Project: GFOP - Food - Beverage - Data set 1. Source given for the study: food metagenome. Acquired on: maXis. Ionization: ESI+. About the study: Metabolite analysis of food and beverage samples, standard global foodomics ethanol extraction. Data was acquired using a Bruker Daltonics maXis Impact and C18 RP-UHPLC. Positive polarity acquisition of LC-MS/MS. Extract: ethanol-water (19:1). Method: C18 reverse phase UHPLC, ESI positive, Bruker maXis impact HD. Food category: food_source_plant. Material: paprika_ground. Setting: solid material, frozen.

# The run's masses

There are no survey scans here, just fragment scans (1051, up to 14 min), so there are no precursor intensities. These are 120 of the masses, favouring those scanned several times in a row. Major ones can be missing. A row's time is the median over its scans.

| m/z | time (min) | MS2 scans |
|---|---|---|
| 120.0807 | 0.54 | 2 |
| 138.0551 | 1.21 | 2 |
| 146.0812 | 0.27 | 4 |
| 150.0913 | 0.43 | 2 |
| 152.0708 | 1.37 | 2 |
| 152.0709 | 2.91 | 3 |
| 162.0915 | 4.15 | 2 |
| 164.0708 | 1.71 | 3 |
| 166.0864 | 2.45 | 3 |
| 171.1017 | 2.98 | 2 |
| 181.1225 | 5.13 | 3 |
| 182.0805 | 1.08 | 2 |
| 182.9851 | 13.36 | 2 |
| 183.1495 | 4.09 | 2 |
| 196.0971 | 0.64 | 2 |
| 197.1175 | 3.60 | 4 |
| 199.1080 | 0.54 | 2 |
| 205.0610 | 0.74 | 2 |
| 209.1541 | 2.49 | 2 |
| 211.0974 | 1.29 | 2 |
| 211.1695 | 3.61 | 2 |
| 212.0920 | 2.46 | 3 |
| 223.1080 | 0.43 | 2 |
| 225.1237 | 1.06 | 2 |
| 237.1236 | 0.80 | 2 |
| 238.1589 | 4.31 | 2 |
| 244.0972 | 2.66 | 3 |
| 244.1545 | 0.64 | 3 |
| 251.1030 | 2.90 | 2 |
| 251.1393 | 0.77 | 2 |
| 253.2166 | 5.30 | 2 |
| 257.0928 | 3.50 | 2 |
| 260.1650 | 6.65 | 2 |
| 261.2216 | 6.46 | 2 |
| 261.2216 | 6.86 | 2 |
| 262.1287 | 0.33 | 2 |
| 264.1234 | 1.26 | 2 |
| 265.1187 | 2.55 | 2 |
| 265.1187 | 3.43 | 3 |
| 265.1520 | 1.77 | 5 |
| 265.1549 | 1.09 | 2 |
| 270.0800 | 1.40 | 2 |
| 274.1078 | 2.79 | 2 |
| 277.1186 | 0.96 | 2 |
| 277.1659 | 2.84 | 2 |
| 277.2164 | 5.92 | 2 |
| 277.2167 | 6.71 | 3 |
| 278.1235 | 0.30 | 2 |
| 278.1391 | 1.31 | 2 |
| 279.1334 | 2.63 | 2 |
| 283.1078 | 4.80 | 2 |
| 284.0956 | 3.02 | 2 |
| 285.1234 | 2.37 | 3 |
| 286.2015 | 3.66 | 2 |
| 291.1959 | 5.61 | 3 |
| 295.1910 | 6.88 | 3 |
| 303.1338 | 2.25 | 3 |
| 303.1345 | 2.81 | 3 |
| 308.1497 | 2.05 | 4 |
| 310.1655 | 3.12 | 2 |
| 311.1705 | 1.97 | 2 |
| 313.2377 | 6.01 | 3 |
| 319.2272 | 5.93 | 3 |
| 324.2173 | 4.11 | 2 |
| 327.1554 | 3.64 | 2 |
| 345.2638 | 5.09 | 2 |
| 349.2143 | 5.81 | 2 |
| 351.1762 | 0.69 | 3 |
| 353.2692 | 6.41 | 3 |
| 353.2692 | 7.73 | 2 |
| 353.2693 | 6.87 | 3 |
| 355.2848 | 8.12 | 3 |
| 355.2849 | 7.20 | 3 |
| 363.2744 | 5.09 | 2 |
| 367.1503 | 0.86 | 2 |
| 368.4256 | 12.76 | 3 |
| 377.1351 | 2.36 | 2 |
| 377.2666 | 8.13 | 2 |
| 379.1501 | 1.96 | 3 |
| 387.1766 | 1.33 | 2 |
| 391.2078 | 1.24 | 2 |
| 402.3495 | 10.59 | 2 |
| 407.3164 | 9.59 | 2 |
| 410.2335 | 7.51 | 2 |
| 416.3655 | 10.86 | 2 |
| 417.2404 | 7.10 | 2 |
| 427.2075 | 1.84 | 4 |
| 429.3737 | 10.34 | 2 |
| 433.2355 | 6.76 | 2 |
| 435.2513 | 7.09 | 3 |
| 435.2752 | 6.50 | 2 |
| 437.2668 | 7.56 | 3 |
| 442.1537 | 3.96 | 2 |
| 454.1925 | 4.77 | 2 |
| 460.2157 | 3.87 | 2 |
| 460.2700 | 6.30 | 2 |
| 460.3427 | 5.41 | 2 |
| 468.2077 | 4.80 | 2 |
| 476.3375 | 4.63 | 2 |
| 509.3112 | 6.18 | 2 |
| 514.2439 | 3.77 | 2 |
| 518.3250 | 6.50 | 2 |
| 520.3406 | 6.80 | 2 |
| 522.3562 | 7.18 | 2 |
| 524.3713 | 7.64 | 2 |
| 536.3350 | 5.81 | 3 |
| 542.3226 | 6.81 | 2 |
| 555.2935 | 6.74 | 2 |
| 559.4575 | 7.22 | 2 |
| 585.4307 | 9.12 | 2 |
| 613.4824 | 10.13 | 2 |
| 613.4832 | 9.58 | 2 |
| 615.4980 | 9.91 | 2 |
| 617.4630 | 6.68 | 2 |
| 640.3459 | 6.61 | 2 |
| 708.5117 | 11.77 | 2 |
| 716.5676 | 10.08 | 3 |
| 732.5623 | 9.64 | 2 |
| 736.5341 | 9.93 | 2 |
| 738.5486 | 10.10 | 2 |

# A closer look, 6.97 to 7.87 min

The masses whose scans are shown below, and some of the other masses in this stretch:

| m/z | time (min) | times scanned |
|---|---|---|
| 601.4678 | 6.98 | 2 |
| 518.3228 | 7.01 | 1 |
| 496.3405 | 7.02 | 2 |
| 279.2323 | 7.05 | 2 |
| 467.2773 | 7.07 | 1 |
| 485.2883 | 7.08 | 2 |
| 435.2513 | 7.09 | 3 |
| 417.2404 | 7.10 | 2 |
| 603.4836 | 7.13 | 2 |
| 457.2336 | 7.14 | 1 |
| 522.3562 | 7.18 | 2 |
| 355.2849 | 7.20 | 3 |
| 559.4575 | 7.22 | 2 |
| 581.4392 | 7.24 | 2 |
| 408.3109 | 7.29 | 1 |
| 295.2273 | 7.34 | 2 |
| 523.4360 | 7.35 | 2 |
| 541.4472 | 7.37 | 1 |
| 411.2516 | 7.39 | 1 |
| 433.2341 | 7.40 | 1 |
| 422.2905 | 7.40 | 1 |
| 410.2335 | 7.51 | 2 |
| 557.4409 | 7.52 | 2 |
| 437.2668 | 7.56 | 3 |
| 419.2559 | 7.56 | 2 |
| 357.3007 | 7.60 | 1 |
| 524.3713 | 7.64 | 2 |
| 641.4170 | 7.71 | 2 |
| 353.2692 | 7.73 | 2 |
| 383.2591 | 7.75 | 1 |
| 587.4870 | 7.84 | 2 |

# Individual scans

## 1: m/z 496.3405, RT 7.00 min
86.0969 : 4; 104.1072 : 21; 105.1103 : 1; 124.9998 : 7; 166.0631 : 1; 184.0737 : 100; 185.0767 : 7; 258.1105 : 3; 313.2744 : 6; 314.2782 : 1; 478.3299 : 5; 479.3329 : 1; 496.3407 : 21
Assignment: lysophosphatidylcholine; LPC 16:0; C24H50NO7P; [M+H]+.
Peak assignments: 104.1072: C5H14NO+; 124.9998: C2H6O4P+; 184.0737: C5H15NO4P+; 313.2744: C19H37O3+; 478.3299: C24H49NO6P+; 496.3407: C24H51NO7P+ (precursor)

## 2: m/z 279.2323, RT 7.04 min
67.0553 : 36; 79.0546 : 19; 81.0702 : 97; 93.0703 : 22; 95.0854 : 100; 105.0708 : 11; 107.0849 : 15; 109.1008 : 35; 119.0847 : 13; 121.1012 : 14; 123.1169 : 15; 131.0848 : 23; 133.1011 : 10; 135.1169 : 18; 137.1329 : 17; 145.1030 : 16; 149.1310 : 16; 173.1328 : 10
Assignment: Probably FA 18:3, C18H30O2, as [M+H]+.
Peak assignments: 79.0546: C6H7+; 81.0702: C6H9+; 93.0703: C7H9+; 95.0854: C7H11+; 105.0708: C8H9+; 107.0849: C8H11+; 109.1008: C8H13+; 119.0847: C9H11+; 121.1012: C9H13+; 123.1169: C9H15+; 131.0848: C10H11+; 133.1011: C10H13+; 135.1169: C10H15+; 137.1329: C10H17+

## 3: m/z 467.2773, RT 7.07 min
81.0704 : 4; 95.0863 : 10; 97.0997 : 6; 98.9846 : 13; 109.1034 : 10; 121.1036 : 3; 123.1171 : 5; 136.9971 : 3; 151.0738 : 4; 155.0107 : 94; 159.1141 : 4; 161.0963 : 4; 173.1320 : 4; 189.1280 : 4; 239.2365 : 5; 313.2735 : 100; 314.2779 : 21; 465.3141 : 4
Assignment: Ion formula C22H44O8P+; adduct and structure open. Likely class: Glycerophospholipids.
Peak assignments: 81.0704: C6H9+; 95.0863: C7H11+; 98.9846: H4O4P+; 123.1171: C9H15+; 155.0107: C3H8O5P+; 239.2365: C16H31O+; 313.2735: C19H37O3+

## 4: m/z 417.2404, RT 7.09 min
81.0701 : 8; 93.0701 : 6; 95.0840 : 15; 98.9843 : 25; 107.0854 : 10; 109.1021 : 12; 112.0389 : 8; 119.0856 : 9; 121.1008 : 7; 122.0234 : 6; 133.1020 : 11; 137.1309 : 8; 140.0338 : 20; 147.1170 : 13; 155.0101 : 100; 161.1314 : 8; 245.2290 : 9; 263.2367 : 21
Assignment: Best ion formula, uncertain: C21H38O6P+.
Peak assignments: 81.0701: C6H9+; 93.0701: C7H9+; 98.9843: H4O4P+; 107.0854: C8H11+; 109.1021: C8H13+; 119.0856: C9H11+; 121.1008: C9H13+; 133.1020: C10H13+; 147.1170: C11H15+; 155.0101: C3H8O5P+; 263.2367: C18H31O+
Candidates for C21H37O6P [M+H]+, with the chance of each: CPA(18:2(9Z,12Z)/0:0), CCCCCC=CCC=CCCCCCCCC(=O)OCC1COP(=O)(O)O1 0.43; not listed 0.57

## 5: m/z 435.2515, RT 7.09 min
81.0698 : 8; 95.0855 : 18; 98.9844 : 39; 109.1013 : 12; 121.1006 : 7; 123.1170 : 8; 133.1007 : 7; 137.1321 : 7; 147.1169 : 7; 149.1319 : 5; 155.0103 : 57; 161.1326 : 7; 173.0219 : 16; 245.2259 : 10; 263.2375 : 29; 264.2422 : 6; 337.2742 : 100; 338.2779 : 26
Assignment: A weak lead: LPA 18:2, C21H39O7P, [M+H]+.
Peak assignments: 81.0698: C6H9+; 95.0855: C7H11+; 98.9844: H4O4P+; 109.1013: C8H13+; 121.1006: C9H13+; 123.1170: C9H15+; 133.1007: C10H13+; 137.1321: C10H17+; 147.1169: C11H15+; 149.1319: C11H17+; 155.0103: C3H8O5P+; 161.1326: C12H17+; 173.0219: C3H10O6P+; 245.2259: C18H29+; 263.2375: C18H31O+; 337.2742: C21H37O3+

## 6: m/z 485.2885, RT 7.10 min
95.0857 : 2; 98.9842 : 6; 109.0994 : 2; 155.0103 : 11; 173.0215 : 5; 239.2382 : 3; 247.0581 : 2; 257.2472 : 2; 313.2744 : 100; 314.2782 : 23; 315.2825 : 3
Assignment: C22H45O9P, seen as [M+H]+: LPG 16:0. Compound class: lysophosphatidylglycerol.
Peak assignments: 155.0103: C3H8O5P+; 173.0215: C3H10O6P+; 247.0581: C6H16O8P+; 257.2472: C16H33O2+; 313.2744: C19H37O3+

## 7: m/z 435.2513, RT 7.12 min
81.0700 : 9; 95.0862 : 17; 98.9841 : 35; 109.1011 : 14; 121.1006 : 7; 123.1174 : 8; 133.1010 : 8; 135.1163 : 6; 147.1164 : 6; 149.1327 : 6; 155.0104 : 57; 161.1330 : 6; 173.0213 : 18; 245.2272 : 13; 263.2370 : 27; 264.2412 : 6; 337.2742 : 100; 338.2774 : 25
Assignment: A weak lead: LPA 18:2, C21H39O7P, [M+H]+.
Peak assignments: 81.0700: C6H9+; 95.0862: C7H11+; 98.9841: H4O4P+; 109.1011: C8H13+; 121.1006: C9H13+; 123.1174: C9H15+; 133.1010: C10H13+; 135.1163: C10H15+; 147.1164: C11H15+; 149.1327: C11H17+; 155.0104: C3H8O5P+; 161.1330: C12H17+; 173.0213: C3H10O6P+; 245.2272: C18H29+; 263.2370: C18H31O+; 337.2742: C21H37O3+

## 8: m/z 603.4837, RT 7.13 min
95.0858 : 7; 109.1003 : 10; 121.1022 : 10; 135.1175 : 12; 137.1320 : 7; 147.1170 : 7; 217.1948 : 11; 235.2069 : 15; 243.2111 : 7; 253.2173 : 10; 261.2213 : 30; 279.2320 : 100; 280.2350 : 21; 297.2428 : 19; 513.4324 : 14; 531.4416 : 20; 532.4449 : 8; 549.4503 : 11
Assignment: C34H67O8+; most likely C34H66O8 as [M+H]+. No structure assigned.
Peak assignments: 95.0858: C7H11+; 109.1003: C8H13+; 135.1175: C10H15+; 137.1320: C10H17+; 147.1170: C11H15+; 217.1948: C16H25+; 243.2111: C18H27+; 261.2213: C18H29O+; 279.2320: C18H31O2+; 297.2428: C18H33O3+; 531.4416: C34H59O4+; 549.4503: C34H61O5+

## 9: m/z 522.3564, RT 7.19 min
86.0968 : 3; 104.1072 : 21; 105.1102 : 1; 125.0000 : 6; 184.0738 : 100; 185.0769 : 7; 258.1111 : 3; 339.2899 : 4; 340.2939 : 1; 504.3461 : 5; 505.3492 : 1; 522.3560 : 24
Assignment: Level 3: LPC 18:1 | C26H52NO7P | [M+H]+.
Peak assignments: 104.1072: C5H14NO+; 125.0000: C2H6O4P+; 184.0738: C5H15NO4P+; 339.2899: C21H39O3+; 504.3461: C26H51NO6P+; 522.3560: C26H53NO7P+ (precursor)

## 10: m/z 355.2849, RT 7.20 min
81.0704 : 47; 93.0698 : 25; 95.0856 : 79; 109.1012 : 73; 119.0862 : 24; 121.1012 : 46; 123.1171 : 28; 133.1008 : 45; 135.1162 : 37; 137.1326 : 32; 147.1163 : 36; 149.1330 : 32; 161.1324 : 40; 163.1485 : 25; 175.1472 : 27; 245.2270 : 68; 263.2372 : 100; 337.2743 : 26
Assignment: C21H39O4+; most likely C21H38O4 as [M+H]+. No structure assigned.
Peak assignments: 81.0704: C6H9+; 93.0698: C7H9+; 95.0856: C7H11+; 109.1012: C8H13+; 119.0862: C9H11+; 121.1012: C9H13+; 123.1171: C9H15+; 133.1008: C10H13+; 135.1162: C10H15+; 137.1326: C10H17+; 147.1163: C11H15+; 149.1330: C11H17+; 161.1324: C12H17+; 163.1485: C12H19+; 175.1472: C13H19+; 245.2270: C18H29+; 263.2372: C18H31O+; 337.2743: C21H37O3+

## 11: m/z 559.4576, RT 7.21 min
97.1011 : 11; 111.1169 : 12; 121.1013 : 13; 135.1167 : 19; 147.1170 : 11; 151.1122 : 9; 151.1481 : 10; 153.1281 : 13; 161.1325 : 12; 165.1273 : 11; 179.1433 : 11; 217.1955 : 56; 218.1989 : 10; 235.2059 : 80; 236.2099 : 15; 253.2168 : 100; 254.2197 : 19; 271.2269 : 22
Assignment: Ion formula C32H63O7+; adduct and structure open.
Peak assignments: 97.1011: C7H13+; 111.1169: C8H15+; 121.1013: C9H13+; 135.1167: C10H15+; 147.1170: C11H15+; 151.1122: C10H15O+; 151.1481: C11H19+; 153.1281: C10H17O+; 161.1325: C12H17+; 165.1273: C11H17O+; 179.1433: C12H19O+; 217.1955: C16H25+; 235.2059: C16H27O+; 253.2168: C16H29O2+; 271.2269: C16H31O3+

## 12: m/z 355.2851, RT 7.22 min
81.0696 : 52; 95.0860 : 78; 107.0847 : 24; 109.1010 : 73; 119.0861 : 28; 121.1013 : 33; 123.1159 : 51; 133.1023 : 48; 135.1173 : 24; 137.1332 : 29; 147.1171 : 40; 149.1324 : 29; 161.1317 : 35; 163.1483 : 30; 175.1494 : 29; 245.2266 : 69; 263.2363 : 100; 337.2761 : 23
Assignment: C21H39O4+; most likely C21H38O4 as [M+H]+. No structure assigned.
Peak assignments: 81.0696: C6H9+; 95.0860: C7H11+; 107.0847: C8H11+; 109.1010: C8H13+; 119.0861: C9H11+; 121.1013: C9H13+; 135.1173: C10H15+; 137.1332: C10H17+; 147.1171: C11H15+; 149.1324: C11H17+; 161.1317: C12H17+; 163.1483: C12H19+; 245.2266: C18H29+; 263.2363: C18H31O+

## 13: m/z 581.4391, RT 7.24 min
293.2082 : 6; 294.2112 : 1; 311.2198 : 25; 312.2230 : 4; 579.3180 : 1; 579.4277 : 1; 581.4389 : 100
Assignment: C32H62NaO7+; most likely C32H62O7 as [M+Na]+. No structure assigned.
Peak assignments: 293.2082: C16H30NaO3+; 311.2198: C16H32NaO4+; 581.4389: C32H62NaO7+ (precursor)

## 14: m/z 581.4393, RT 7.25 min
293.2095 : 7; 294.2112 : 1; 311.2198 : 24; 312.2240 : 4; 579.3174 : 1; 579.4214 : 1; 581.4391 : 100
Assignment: C32H62NaO7+; most likely C32H62O7 as [M+Na]+. No structure assigned.
Peak assignments: 293.2095: C16H30NaO3+; 311.2198: C16H32NaO4+; 581.4391: C32H62NaO7+ (precursor)

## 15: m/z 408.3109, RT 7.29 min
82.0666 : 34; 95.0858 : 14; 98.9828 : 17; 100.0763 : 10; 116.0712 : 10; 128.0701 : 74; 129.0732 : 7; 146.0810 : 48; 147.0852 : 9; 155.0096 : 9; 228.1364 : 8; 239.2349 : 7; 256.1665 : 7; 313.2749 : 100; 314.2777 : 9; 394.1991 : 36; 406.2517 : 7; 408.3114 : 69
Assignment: Ion formula C24H42NO4+; adduct and structure open.
Peak assignments: 95.0858: C7H11+; 100.0763: C5H10NO+; 116.0712: C5H10NO2+; 128.0701: C6H10NO2+; 146.0810: C6H12NO3+; 313.2749: C19H37O3+; 408.3114: C24H42NO4+ (precursor)

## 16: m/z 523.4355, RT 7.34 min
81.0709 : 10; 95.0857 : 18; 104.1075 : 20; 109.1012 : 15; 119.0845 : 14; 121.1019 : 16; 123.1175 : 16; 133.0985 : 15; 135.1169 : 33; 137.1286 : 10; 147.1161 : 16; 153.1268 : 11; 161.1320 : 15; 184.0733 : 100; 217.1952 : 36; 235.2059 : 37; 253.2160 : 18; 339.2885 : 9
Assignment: Fragments with one fitting formula: 161.1320 C12H17+, 135.1169 C10H15+, 123.1175 C9H15+, 109.1012 C8H13+, 104.1075 C5H14NO+, 95.0857 C7H11+. Often a marker: 104.1075 (choline); isomers are possible.

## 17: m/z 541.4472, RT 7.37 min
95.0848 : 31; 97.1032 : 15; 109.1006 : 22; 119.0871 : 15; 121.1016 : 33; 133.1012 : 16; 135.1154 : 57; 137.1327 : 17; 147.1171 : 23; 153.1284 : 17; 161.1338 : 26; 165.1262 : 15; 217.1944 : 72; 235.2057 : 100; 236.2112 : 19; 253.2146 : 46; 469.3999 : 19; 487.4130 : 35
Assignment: Ion formula C32H61O6+; adduct and structure open.
Peak assignments: 95.0848: C7H11+; 109.1006: C8H13+; 121.1016: C9H13+; 133.1012: C10H13+; 137.1327: C10H17+; 147.1171: C11H15+; 153.1284: C10H17O+; 217.1944: C16H25+; 235.2057: C16H27O+; 487.4130: C32H55O3+

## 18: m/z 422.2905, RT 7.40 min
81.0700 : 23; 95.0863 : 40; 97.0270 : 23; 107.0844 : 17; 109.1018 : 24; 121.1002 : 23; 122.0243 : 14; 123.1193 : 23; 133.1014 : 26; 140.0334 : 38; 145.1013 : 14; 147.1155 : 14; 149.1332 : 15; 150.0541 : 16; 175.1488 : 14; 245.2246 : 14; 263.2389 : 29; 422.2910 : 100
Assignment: Ion formula C24H40NO5+; adduct and structure open.
Peak assignments: 81.0700: C6H9+; 95.0863: C7H11+; 109.1018: C8H13+; 122.0243: C6H4NO2+; 133.1014: C10H13+; 140.0334: C6H6NO3+; 145.1013: C11H13+; 149.1332: C11H17+; 150.0541: C8H8NO2+; 175.1488: C13H19+; 422.2910: C24H40NO5+ (precursor)

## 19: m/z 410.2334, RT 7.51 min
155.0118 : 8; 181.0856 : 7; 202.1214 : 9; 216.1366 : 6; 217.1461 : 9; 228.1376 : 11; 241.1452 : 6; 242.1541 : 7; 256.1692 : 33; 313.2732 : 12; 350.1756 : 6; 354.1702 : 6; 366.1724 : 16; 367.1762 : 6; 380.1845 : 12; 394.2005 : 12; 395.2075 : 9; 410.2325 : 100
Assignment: Best ion formula, uncertain: C25H32NO4+.
Peak assignments: 181.0856: C10H13O3+; 217.1461: C14H19NO+•; 228.1376: C15H18NO+; 241.1452: C16H19NO+•; 242.1541: C16H20NO+; 256.1692: C17H22NO+; 350.1756: C22H24NO3+; 354.1702: C21H24NO4+; 380.1845: C23H26NO4+; 394.2005: C24H28NO4+; 410.2325: C25H32NO4+ (precursor)

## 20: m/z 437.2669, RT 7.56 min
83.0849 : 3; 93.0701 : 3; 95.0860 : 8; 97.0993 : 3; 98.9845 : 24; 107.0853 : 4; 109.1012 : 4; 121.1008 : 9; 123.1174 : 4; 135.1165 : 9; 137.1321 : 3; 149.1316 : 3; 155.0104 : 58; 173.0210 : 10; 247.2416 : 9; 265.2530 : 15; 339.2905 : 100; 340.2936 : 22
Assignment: Lipid LPA 18:1 (C21H41O7P, [M+H]+), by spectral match. Compound class: lysophosphatidic acid.
Peak assignments: 83.0849: C6H11+; 93.0701: C7H9+; 95.0860: C7H11+; 98.9845: H4O4P+; 107.0853: C8H11+; 109.1012: C8H13+; 121.1008: C9H13+; 123.1174: C9H15+; 135.1165: C10H15+; 137.1321: C10H17+; 149.1316: C11H17+; 155.0104: C3H8O5P+; 173.0210: C3H10O6P+; 247.2416: C18H31+; 265.2530: C18H33O+; 339.2905: C21H39O3+

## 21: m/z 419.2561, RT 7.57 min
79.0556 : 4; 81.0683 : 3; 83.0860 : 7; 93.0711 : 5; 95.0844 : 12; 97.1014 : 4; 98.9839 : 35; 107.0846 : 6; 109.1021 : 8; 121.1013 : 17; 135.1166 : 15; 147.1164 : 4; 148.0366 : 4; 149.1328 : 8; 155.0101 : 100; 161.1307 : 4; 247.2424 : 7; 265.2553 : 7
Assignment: Elutes with scan 20, and the two masses fit one molecule, C21H41O7P, as [M+H]+ there and [M+H-H2O]+ here. That would make the ion C21H40O6P+.
Peak assignments: 83.0860: C6H11+; 97.1014: C7H13+; 98.9839: H4O4P+; 107.0846: C8H11+; 109.1021: C8H13+; 121.1013: C9H13+; 135.1166: C10H15+; 149.1328: C11H17+; 155.0101: C3H8O5P+; 247.2424: C18H31+

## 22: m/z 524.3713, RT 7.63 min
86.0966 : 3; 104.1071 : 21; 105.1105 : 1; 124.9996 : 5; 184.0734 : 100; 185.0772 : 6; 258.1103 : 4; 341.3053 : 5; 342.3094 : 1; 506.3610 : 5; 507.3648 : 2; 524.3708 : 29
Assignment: Fragments are those of a lysophosphatidylcholine. Mass fits LPC 18:0, C26H54NO7P, as [M+H]+.
Peak assignments: 104.1071: C5H14NO+; 124.9996: C2H6O4P+; 184.0734: C5H15NO4P+; 341.3053: C21H41O3+; 506.3610: C26H53NO6P+; 524.3708: C26H55NO7P+ (precursor)

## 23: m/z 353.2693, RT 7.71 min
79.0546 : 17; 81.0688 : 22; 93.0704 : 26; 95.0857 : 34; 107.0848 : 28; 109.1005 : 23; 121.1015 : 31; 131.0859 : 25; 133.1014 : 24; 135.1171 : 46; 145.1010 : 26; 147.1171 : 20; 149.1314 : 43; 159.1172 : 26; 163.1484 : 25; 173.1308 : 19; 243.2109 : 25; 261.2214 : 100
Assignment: [M+H]+ of MG 18:3, C21H36O4.
Peak assignments: 79.0546: C6H7+; 93.0704: C7H9+; 95.0857: C7H11+; 107.0848: C8H11+; 109.1005: C8H13+; 121.1015: C9H13+; 131.0859: C10H11+; 133.1014: C10H13+; 135.1171: C10H15+; 145.1010: C11H13+; 147.1171: C11H15+; 159.1172: C12H15+; 163.1484: C12H19+; 243.2109: C18H27+; 261.2214: C18H29O+

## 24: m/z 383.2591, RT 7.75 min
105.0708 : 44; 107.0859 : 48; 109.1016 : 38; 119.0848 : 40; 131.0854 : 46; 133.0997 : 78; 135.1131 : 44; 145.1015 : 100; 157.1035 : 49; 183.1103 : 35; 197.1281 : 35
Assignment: Best ion formula, uncertain: C25H35O3+.
Peak assignments: 105.0708: C8H9+; 107.0859: C8H11+; 109.1016: C8H13+; 119.0848: C9H11+; 131.0854: C10H11+; 145.1015: C11H13+

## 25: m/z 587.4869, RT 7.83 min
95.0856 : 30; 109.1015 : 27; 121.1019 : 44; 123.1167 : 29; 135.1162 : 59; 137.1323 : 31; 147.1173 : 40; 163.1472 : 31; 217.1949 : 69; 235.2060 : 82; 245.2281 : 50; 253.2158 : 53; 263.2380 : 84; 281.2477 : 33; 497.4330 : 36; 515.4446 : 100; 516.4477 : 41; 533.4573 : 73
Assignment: Fragments with one fitting formula: 147.1173 C11H15+, 137.1323 C10H17+, 123.1167 C9H15+, 109.1015 C8H13+, 95.0856 C7H11+.

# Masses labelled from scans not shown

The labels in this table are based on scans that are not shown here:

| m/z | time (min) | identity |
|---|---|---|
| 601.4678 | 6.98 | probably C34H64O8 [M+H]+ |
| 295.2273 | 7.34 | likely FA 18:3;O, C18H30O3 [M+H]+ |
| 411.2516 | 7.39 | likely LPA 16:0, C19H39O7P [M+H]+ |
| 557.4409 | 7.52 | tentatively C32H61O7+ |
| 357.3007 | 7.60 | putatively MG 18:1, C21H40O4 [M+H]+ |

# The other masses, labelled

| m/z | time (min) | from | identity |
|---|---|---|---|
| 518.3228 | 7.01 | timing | probably [M+Na]+ of the molecule that gives 496.3405 (LPC 16:0) |
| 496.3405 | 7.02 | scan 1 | LPC 16:0, C24H50NO7P [M+H]+ |
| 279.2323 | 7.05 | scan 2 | likely FA 18:3, C18H30O2 [M+H]+ |
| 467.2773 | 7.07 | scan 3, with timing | probably [M+H-H2O]+ of the molecule that gives 485.2883 (putatively LPG 16:0) |
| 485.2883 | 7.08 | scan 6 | putatively LPG 16:0, C22H45O9P [M+H]+ |
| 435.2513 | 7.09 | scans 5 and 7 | tentatively LPA 18:2, C21H39O7P [M+H]+ |
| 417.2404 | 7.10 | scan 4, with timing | probably [M+H-H2O]+ of the molecule that gives 435.2513 (tentatively LPA 18:2) |
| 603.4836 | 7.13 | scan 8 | probably C34H66O8 [M+H]+ |
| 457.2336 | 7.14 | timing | probably [M+Na]+ of the molecule that gives 435.2513 (tentatively LPA 18:2) |
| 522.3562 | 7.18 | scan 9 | LPC 18:1, C26H52NO7P [M+H]+ |
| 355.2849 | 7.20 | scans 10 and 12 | probably C21H38O4 [M+H]+ |
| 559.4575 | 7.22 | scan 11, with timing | probably [M+H]+ of the molecule that gives 581.4392 (C32H62O7) |
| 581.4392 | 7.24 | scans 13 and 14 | probably C32H62O7 [M+Na]+ |
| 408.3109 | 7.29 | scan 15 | C24H42NO4+ |
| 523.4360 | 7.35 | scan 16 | unlabelled |
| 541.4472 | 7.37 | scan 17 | C32H61O6+ |
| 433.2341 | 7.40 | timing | probably [M+Na]+ of the molecule that gives 411.2516 (likely LPA 16:0) |
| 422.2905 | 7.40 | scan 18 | C24H40NO5+ |
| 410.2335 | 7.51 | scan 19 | tentatively C25H32NO4+ |
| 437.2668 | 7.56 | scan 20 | putatively LPA 18:1, C21H41O7P [M+H]+ |
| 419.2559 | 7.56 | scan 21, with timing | probably [M+H-H2O]+ of the molecule that gives 437.2668 (putatively LPA 18:1) |
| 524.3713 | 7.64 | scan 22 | LPC 18:0, C26H54NO7P [M+H]+ |
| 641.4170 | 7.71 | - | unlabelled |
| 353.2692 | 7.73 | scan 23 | MG 18:3, C21H36O4 [M+H]+ |
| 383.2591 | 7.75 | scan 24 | tentatively C25H35O3+ |
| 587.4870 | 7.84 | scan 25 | unlabelled |

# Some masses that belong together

- At 7.02 min, 2 masses probably come from one molecule, LPC 16:0 (C24H50NO7P): 496.3405 [M+H]+ and 518.3228 [M+Na]+.
- At 7.08 min, 2 masses probably come from one molecule, putatively LPG 16:0 (C22H45O9P): 485.2883 [M+H]+ and 467.2773 [M+H-H2O]+.
- At 7.09 min, 3 masses probably come from one molecule, tentatively LPA 18:2 (C21H39O7P): 435.2513 [M+H]+, 457.2336 [M+Na]+ and 417.2404 [M+H-H2O]+.
- At 7.24 min, 2 masses probably come from one molecule, C32H62O7: 581.4392 [M+Na]+ and 559.4575 [M+H]+.
- At 7.39 min, 2 masses probably come from one molecule, likely LPA 16:0 (C19H39O7P): 411.2516 [M+H]+ and 433.2341 [M+Na]+.
- At 7.56 min, 2 masses probably come from one molecule, putatively LPA 18:1 (C21H41O7P): 437.2668 [M+H]+ and 419.2559 [M+H-H2O]+.